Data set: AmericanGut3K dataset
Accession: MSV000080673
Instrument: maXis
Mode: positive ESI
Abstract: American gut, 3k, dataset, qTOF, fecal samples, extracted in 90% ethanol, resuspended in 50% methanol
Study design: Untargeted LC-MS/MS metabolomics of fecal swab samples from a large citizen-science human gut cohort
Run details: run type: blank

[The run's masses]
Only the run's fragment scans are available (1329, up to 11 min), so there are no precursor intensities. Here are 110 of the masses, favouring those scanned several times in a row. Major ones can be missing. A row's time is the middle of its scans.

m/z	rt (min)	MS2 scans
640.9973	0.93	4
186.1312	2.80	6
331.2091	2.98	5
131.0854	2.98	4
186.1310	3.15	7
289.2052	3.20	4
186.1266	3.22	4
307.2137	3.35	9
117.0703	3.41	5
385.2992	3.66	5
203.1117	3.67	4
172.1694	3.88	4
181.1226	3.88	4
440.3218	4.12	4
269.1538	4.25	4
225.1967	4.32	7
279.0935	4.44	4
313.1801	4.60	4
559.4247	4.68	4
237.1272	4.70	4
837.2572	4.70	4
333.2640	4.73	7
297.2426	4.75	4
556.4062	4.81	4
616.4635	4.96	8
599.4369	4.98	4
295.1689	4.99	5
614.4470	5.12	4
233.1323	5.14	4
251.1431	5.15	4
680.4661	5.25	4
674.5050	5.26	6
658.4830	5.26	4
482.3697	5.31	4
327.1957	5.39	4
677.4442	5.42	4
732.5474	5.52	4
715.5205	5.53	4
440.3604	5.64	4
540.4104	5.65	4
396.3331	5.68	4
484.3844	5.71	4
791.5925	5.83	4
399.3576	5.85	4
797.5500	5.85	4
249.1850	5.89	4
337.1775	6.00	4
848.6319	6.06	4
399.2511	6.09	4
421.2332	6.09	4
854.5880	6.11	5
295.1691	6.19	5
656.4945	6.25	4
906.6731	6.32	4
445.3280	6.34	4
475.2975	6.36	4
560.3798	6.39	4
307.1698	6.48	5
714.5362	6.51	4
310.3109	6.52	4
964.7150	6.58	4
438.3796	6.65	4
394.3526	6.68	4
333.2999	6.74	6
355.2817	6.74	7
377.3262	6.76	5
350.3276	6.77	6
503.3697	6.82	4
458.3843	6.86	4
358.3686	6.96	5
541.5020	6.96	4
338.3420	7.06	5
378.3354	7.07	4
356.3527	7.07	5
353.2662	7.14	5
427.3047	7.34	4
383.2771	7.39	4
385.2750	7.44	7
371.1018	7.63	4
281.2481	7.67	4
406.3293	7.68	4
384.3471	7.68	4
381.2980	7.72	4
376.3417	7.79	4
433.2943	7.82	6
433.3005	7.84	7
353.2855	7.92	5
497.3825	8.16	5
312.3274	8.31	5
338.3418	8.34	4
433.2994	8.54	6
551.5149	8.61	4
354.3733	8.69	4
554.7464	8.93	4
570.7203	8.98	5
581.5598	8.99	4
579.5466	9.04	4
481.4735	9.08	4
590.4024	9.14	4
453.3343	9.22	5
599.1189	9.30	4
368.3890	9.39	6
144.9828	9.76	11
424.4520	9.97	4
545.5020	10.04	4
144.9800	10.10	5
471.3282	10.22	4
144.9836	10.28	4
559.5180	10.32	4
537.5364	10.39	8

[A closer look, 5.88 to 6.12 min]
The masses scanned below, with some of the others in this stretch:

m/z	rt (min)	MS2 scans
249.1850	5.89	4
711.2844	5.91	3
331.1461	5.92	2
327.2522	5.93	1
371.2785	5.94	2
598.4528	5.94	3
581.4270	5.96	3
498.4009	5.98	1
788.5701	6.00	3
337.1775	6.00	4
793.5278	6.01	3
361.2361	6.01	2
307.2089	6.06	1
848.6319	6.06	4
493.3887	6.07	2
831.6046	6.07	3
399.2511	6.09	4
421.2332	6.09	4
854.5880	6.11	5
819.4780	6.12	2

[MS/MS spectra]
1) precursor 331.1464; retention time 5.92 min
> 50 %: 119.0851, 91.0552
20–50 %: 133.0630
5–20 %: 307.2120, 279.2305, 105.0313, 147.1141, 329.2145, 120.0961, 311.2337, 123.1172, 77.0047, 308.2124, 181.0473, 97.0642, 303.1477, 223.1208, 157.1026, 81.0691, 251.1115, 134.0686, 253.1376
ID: Low-mass fragments fit 123.1172 C9H15+, 119.0851 C9H11+, 81.0691 C6H9+. Formula: undetermined. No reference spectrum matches.

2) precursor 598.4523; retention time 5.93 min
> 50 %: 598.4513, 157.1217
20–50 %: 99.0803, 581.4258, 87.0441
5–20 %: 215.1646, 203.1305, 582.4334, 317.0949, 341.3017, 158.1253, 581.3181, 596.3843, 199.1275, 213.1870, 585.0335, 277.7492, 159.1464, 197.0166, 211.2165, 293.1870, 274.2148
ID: Mass differences fit NH3 to 581.4258. Assigned ions: 581.4258 C30H61O10+, 274.2148 C18H28NO+, 215.1646 C12H23O3+, 157.1217 C9H17O2+, 99.0803 C6H11O+, 87.0441 C4H7O2+. Best ion formula, uncertain: C30H64NO10+. (p = 0.57)

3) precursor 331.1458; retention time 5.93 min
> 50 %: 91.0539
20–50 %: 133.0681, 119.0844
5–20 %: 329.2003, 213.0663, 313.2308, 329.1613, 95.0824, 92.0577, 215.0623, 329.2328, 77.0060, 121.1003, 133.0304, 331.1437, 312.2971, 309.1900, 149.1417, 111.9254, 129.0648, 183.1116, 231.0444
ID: Low-mass fragments fit 129.0648 C5H9N2O2+, 121.1003 C9H13+, 91.0539 C7H7+. Possible markers: 91.0539 (benzyl or tropylium). Formula: undetermined. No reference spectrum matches.

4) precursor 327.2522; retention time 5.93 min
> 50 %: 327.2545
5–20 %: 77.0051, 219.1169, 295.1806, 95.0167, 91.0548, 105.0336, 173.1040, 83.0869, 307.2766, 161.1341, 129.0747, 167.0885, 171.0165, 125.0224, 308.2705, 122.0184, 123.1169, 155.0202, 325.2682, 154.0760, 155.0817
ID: Ion formula C19H35O4+; adduct and structure open. A better scan would help confirm this.

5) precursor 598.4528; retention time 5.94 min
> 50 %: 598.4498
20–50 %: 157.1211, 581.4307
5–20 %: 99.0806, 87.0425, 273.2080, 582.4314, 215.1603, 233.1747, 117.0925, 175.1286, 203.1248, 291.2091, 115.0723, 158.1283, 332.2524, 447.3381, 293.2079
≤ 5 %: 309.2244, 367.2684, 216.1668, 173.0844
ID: Best ion formula, uncertain: C30H64NO10+. Another ion of the same compound would help confirm this.

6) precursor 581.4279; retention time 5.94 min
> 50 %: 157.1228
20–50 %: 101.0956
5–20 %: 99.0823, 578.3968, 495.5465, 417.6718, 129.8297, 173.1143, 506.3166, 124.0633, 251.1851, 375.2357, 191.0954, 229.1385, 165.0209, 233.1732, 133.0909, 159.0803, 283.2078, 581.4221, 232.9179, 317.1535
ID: C30H61O10+; most likely C30H60O10 as [M+H]+. No structure assigned. (p = 0.79). Likely class: Organooxygen compounds. A better scan would help confirm this.
Possible structures (probability):
  C=CCOCC(C)OCC(C)OCC(C)OCC(C)OCC(C)OCC(C)OCC(C)OCC(C)OCC(C)O as [M+H]+ (in silico) 0.11
  C=CCOC(C)COC(C)COC(C)COC(C)COC(C)COC(C)COC(C)COC(C)COC(C)CO as [M+H]+ (in silico) 0.04
  PPG (10), CC(O)COC(C)COC(C)COC(C)COC(C)COC(C)COC(C)COC(C)COC(C)COC(C)CO as [M+H-H2O]+ 0.03
  not listed 0.82

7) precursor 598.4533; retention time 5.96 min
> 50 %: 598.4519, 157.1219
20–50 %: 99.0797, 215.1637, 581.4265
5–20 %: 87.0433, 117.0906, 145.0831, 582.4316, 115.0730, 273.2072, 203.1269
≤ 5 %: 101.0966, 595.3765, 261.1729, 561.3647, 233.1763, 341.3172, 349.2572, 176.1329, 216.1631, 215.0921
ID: Appears at about the same time as scan 6, and the two masses fit one molecule, C30H60O10, as [M+H]+ there and [M+NH4]+ here. So this ion is probably C30H64NO10+.

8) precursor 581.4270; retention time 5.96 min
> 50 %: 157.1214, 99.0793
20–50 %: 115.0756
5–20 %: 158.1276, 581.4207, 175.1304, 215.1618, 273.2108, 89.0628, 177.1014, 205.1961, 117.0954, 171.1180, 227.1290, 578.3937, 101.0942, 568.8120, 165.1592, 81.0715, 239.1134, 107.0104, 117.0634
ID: Peaks explained: 157.1214 C9H17O2+, 99.0793 C6H11O+. Best ion formula, uncertain: C30H61O10+. (p = 0.59)

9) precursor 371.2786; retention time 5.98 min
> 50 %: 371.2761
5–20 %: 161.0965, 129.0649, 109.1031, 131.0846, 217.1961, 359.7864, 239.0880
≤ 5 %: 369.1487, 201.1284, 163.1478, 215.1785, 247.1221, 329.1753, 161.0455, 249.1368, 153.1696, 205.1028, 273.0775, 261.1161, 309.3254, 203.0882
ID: Ion formula C21H39O5+; adduct and structure open. A better scan would help confirm this.

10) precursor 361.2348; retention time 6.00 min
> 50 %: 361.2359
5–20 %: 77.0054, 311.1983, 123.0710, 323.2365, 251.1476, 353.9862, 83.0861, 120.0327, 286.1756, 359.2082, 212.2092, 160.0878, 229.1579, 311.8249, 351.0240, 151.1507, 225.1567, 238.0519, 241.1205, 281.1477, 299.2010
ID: Best ion formula, uncertain: C20H34NaO4+. A better scan would help confirm this.

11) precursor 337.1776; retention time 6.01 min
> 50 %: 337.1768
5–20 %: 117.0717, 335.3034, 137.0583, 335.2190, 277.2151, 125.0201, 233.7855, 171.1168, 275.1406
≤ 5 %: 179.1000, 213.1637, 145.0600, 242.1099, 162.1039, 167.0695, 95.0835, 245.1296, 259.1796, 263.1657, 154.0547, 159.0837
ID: Low-mass fragments fit 171.1168 C13H15+, 145.0600 C5H9N2O3+. Formula: undetermined. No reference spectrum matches.

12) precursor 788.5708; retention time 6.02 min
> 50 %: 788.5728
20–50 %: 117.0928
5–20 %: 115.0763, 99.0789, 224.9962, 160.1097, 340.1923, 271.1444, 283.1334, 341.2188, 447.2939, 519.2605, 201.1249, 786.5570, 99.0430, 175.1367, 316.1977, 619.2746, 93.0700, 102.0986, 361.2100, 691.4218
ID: Low-mass fragments fit 93.0700 C7H9+. Formula: undetermined. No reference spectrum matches.

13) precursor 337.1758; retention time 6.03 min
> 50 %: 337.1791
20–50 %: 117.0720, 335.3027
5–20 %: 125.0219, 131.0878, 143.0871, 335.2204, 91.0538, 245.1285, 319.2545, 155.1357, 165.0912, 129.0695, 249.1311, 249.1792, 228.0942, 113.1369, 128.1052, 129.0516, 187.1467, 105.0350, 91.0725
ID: Low-mass fragments fit 129.0695 C10H9+, 91.0538 C7H7+. Possible markers: 91.0538 (benzyl or tropylium). Formula: undetermined. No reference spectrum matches.

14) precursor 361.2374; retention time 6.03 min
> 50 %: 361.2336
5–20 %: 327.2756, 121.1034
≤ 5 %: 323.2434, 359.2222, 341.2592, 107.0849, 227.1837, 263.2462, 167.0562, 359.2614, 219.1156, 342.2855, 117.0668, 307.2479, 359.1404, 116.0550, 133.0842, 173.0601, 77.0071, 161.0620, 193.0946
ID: Low-mass fragments fit 107.0849 C8H11+. Formula: undetermined. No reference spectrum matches.

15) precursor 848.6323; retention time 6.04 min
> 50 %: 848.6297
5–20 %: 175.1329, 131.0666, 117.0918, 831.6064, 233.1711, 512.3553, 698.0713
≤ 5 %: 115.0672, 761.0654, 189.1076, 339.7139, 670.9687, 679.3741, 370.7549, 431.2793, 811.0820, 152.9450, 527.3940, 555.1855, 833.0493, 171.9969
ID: Mass differences fit NH3 to 831.6064. Best ion formula, uncertain: C42H90NO15+. A better scan would help confirm this.

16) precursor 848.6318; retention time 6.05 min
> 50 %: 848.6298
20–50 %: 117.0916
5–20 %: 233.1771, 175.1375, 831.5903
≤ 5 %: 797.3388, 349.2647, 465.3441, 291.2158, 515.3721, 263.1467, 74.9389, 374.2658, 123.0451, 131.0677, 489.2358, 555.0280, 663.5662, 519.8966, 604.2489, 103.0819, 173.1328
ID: Best ion formula, uncertain: C42H90NO15+. A better scan would help confirm this. (p = 0.72)

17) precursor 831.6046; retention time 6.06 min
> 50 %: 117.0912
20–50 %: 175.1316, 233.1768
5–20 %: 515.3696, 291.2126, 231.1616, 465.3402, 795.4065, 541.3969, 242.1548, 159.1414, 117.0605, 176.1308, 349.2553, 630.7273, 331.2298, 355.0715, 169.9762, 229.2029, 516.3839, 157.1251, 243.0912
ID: Likely CC(O)COC(C)COC(C)COC(C)COC(C)COC(C)COC(C)COC(C)COC(C)COC(C)COC(C)COC(C)COC(C)COC(C)CO (C42H86O15, [M+H]+). A better scan would help confirm this. (p = 0.71).
Possible structures for C42H86O15 [M+H]+ (probability):
  CC(O)COC(C)COC(C)COC(C)COC(C)COC(C)COC(C)COC(C)COC(C)COC(C)COC(C)COC(C)COC(C)COC(C)CO 0.71
  not listed 0.29

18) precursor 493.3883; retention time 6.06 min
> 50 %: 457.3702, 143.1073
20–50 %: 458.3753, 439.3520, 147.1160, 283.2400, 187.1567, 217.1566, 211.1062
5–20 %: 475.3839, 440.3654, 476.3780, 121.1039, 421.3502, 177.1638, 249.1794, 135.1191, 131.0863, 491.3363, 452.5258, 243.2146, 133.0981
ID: Peaks explained: 177.1638 C13H21+, 147.1160 C11H15+, 143.1073 C8H15O2+. Best ion formula, uncertain: C30H53O5+.

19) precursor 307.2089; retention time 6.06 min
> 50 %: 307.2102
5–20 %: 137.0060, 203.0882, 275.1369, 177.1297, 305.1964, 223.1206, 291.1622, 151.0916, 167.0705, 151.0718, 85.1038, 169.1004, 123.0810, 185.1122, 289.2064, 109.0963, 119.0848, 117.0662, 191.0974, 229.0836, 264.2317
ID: Fragments: 177.1297 C9H21OS+, 137.0060 C7H5OS+, 123.0810 C8H11O+. C19H31OS+; most likely C19H30OS as [M+H]+. No structure assigned.

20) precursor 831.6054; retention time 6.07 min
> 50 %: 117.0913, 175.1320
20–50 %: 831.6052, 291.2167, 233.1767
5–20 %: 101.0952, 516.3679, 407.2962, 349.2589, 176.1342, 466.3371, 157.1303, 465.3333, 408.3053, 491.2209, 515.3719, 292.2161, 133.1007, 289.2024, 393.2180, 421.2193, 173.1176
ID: [M+H]+ of C42H86O15; best candidate, uncertain: CC(O)COC(C)COC(C)COC(C)COC(C)COC(C)COC(C)COC(C)COC(C)COC(C)COC(C)COC(C)COC(C)COC(C)CO. A better scan would help confirm this. (p = 0.68).
Possible structures for C42H86O15 [M+H]+ (probability):
  CC(O)COC(C)COC(C)COC(C)COC(C)COC(C)COC(C)COC(C)COC(C)COC(C)COC(C)COC(C)COC(C)COC(C)CO 0.68
  not listed 0.32

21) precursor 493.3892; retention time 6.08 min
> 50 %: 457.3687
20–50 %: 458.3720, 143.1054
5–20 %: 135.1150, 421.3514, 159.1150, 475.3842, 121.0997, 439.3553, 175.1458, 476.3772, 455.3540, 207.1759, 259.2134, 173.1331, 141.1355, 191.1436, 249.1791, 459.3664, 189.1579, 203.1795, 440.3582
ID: Assigned product ions: 457.3687 C30H49O3+, 439.3553 C30H47O2+, 203.1795 C15H23+, 191.1436 C13H19O+, 173.1331 C13H17+, 143.1054 C8H15O2+. Ion formula C30H53O5+; adduct and structure open. (p = 0.97)

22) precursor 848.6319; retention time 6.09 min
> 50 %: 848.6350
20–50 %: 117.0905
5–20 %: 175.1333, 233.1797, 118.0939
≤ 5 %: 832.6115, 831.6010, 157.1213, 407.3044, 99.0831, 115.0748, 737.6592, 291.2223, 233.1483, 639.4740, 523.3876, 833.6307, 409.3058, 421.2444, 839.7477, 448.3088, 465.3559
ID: Comes out with scan 17, and the two masses fit one molecule, C42H86O15, as [M+H]+ there and [M+NH4]+ here. Mass differences fit NH3 to 831.6010. Peaks explained: 831.6010 C42H87O15+, 175.1333 C9H19O3+, 157.1213 C9H17O2+, 117.0905 C6H13O2+. Likely CC(O)COC(C)COC(C)COC(C)COC(C)COC(C)COC(C)COC(C)COC(C)COC(C)COC(C)COC(C)COC(C)COC(C)CO (C42H86O15, [M+NH4]+). (p = 0.71). Likely class: Organooxygen compounds.
Possible structures for C42H86O15 [M+NH4]+ (probability):
  CC(O)COC(C)COC(C)COC(C)COC(C)COC(C)COC(C)COC(C)COC(C)COC(C)COC(C)COC(C)COC(C)COC(C)CO 0.71
  not listed 0.29

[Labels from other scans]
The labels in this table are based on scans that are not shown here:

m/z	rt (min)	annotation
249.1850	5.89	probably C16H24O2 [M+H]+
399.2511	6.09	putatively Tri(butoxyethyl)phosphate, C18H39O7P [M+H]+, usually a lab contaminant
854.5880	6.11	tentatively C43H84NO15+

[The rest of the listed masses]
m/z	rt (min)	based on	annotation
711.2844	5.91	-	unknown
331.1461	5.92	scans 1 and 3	unknown
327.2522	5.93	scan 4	probably C19H35O4+
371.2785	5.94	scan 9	probably C21H39O5+
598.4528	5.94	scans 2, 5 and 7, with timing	probably [M+NH4]+ of the molecule that gives 581.4270 (C30H60O10)
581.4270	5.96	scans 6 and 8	probably C30H60O10 [M+H]+
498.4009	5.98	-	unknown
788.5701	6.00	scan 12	unknown
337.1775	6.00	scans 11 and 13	unknown
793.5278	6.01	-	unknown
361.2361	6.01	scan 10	tentatively C20H34NaO4+
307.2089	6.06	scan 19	probably C19H30OS [M+H]+
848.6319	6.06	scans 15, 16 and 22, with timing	probably [M+NH4]+ of the molecule that gives 831.6046 (C42H86O15), usually a lab contaminant
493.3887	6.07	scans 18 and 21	tentatively C30H53O5+
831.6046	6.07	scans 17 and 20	likely CC(O)COC(C)COC(C)COC(C)COC(C)COC(C)COC(C)COC(C)COC(C)COC(C)COC(C)COC(C)COC(C)COC(C)CO, C42H86O15 [M+H]+, usually a lab contaminant
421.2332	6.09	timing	probably [M+Na]+ of the molecule that gives 399.2511 (putatively Tri(butoxyethyl)phosphate), usually a lab contaminant
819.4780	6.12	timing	probably [2M+Na]+ of the molecule that gives 399.2511 (putatively Tri(butoxyethyl)phosphate), usually a lab contaminant

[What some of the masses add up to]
- At 5.96 min, 2 masses probably come from one molecule, C30H60O10: 581.4270 [M+H]+ and 598.4528 [M+NH4]+.
- At 6.07 min, 2 masses probably come from one molecule, likely CC(O)COC(C)COC(C)COC(C)COC(C)COC(C)COC(C)COC(C)COC(C)COC(C)COC(C)COC(C)COC(C)COC(C)CO (C42H86O15), usually a lab contaminant: 831.6046 [M+H]+ and 848.6319 [M+NH4]+.
- At 6.09 min, 3 masses probably come from one molecule, putatively Tri(butoxyethyl)phosphate (C18H39O7P), usually a lab contaminant: 399.2511 [M+H]+, 421.2332 [M+Na]+ and 819.4780 [2M+Na]+.